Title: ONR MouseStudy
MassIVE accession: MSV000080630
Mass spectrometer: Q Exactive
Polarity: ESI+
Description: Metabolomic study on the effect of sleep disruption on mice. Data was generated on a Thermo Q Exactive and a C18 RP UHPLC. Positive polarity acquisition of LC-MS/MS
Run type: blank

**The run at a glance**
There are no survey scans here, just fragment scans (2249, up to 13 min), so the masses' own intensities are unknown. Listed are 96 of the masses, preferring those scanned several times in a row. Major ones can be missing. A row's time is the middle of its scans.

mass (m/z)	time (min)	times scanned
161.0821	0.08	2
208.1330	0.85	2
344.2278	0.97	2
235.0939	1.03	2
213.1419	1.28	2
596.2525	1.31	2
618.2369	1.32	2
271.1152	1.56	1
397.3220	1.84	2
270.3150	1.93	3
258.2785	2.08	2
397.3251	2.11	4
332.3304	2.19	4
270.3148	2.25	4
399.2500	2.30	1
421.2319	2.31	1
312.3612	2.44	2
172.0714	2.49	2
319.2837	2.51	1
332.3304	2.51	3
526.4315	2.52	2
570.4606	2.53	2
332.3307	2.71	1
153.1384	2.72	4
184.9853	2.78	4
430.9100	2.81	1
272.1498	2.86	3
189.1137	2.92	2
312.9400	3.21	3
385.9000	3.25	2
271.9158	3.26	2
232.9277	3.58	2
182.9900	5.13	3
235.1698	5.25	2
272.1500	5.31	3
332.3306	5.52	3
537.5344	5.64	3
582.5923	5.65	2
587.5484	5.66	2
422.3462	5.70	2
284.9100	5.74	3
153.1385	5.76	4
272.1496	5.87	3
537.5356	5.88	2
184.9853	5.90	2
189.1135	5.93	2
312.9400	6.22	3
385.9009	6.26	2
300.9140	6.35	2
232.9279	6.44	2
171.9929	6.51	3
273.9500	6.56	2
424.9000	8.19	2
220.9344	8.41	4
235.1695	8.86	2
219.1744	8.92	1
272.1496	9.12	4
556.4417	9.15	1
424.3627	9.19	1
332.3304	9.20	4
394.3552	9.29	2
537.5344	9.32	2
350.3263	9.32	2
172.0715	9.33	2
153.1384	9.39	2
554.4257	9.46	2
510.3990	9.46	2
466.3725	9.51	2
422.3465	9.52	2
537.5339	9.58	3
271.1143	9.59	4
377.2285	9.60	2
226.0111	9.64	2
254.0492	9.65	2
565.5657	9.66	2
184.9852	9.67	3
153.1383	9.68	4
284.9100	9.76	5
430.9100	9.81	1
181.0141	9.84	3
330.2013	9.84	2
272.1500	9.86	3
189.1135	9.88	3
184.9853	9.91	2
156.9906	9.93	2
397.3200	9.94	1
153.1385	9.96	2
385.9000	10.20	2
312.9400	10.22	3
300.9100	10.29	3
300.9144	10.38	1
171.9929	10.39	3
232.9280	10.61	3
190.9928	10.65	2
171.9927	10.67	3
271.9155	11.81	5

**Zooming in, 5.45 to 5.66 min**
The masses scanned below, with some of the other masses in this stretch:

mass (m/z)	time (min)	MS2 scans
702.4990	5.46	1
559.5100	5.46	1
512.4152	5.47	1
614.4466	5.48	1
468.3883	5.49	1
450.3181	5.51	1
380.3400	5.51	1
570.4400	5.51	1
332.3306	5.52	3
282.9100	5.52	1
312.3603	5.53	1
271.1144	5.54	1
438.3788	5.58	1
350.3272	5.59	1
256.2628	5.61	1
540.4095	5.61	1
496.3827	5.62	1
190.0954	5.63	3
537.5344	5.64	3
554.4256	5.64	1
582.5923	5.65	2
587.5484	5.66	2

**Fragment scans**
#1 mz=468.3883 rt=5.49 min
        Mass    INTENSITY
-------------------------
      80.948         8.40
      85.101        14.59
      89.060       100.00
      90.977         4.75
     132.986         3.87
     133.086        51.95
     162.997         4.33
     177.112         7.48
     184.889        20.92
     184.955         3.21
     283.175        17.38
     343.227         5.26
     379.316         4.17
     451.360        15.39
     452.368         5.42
Ion C24H54NO7+, likely [M+NH4]+ of C24H50O7; structure open. Confidence 0.80.
Candidates for C24H50O7 [M+NH4]+, with the chance of each: Hexaethylene glycol monododecyl ether, CCCCCCCCCCCCOCCOCCOCCOCCOCCOCCO (0.20) | CCCCCCCCCCC(C)OCCOCCOCCOCCOCCOCCO (in silico) (0.05) | other (0.75)
Assigned peaks: 85.101 C6H13+ | 283.175 C12H27O7+ | 451.360 C24H51O7+

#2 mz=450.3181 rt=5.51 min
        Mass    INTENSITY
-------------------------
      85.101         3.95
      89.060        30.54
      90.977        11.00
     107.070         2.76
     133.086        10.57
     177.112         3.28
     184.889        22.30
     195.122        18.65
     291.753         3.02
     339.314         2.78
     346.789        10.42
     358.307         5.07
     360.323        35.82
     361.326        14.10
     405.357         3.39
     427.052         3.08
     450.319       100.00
Ion C24H45NNaO5+, likely [M+Na]+ of C24H45NO5; structure open. Confidence 0.79.
Candidates for C24H45NO5 [M+Na]+, with the chance of each: 2-(icosanoylamino)butanedioic acid, CCCCCCCCCCCCCCCCCCCC(=O)NC(CC(=O)O)C(=O)O (in silico) (0.15) | other (0.85)
Assigned peaks: 85.101 C6H13+ | 107.070 C4H11O3+ | 195.122 C8H19O5+ | 358.307 C22H41NNaO+ | 360.323 C22H43NNaO+ | 450.319 C24H45NNaO5+ precursor

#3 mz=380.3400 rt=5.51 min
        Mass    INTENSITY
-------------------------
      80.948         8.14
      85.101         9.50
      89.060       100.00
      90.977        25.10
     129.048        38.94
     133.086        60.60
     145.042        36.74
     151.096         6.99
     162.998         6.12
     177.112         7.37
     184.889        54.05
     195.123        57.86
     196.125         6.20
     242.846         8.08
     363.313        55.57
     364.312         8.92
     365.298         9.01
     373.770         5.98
Losses from the precursor: NH3 to 363.313. Formula: undetermined. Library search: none.

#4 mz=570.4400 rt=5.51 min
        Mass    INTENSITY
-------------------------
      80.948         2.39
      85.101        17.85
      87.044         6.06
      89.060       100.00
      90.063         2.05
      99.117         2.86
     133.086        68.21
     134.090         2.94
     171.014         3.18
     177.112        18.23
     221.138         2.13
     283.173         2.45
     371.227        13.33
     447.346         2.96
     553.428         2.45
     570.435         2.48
Formula: undetermined. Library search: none.

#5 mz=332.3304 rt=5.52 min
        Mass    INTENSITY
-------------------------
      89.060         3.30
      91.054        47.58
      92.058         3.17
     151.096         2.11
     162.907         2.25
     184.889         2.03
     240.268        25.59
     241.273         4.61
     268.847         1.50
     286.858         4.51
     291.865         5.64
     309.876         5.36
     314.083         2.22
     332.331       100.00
[M]+ of C23H42N; probably Benzyl-dimethyl-tetradecylammonium, CCCCCCCCCCCCCC[N+](C)(C)Cc1ccccc1 or a near isomer. Confidence 0.85. Likely class: Benzene and substituted derivatives. This scan alone may not settle the call.
Candidates, with the chance of each: Benzyl-dimethyl-tetradecylammonium, CCCCCCCCCCCCCC[N+](C)(C)Cc1ccccc1 as [M]+ (0.35) | Piptamine(antibiotic), CCCCCCCCCCCCCCCN(C)Cc1ccccc1 as [M+H]+ (0.06) | N-benzylhexadecan-1-amine, CCCCCCCCCCCCCCCCNCc1ccccc1 as [M+H]+ (0.05) | other (0.54)
Assigned peaks: 91.054 C7H7+ | 240.268 C16H34N+ | 332.331 C23H42N+ precursor

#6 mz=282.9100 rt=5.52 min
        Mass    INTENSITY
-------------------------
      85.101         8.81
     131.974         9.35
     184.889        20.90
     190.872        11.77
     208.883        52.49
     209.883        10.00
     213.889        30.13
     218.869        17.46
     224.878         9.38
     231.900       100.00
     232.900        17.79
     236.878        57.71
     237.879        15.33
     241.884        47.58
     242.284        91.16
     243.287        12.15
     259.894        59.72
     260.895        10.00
Reads as inorganic or metal-containing ion. Confidence 0.80.

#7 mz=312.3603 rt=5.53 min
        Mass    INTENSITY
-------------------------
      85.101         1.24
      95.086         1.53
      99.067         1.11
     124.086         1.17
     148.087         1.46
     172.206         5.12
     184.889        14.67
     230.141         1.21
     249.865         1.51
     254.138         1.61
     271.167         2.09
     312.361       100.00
Formula: undetermined. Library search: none.

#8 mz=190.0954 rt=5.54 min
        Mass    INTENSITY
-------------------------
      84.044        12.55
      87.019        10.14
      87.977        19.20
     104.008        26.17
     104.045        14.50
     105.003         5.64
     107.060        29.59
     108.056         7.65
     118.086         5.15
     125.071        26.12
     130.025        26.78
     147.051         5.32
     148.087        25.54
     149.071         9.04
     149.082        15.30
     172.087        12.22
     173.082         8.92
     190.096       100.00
Formula: undetermined. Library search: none.

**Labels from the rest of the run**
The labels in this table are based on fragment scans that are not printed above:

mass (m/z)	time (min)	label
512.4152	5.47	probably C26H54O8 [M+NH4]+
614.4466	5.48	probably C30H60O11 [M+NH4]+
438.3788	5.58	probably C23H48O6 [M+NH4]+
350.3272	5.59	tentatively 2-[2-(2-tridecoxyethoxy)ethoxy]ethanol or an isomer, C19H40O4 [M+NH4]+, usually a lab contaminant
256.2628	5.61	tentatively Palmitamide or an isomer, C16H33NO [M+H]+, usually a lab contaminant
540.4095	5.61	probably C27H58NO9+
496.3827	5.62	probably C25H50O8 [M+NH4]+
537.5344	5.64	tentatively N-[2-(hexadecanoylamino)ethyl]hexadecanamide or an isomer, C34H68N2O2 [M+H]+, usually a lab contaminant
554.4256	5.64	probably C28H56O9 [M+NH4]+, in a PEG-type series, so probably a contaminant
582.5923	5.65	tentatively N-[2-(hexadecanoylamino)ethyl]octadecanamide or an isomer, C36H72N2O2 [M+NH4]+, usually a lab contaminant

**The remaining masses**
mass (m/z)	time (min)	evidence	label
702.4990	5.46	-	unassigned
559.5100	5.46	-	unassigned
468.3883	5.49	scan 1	probably C24H50O7 [M+NH4]+
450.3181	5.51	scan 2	probably C24H45NO5 [M+Na]+
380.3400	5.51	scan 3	unassigned
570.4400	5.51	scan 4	unassigned
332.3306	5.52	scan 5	likely Benzyl-dimethyl-tetradecylammonium or an isomer, C23H42N [M]+, usually a lab contaminant
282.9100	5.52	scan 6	probably an inorganic or metal-containing ion
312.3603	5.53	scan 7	unassigned
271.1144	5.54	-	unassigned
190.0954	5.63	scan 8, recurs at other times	unassigned (perhaps background, or a peak's tail)
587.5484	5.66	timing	probably [M+Na]+ of the molecule that gives 582.5923 (tentatively N-[2-(hexadecanoylamino)ethyl]octadecanamide or an isomer), usually a lab contaminant

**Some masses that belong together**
- At 5.65 min, 2 masses probably come from one molecule, tentatively N-[2-(hexadecanoylamino)ethyl]octadecanamide or an isomer (C36H72N2O2), usually a lab contaminant: 582.5923 [M+NH4]+ and 587.5484 [M+Na]+.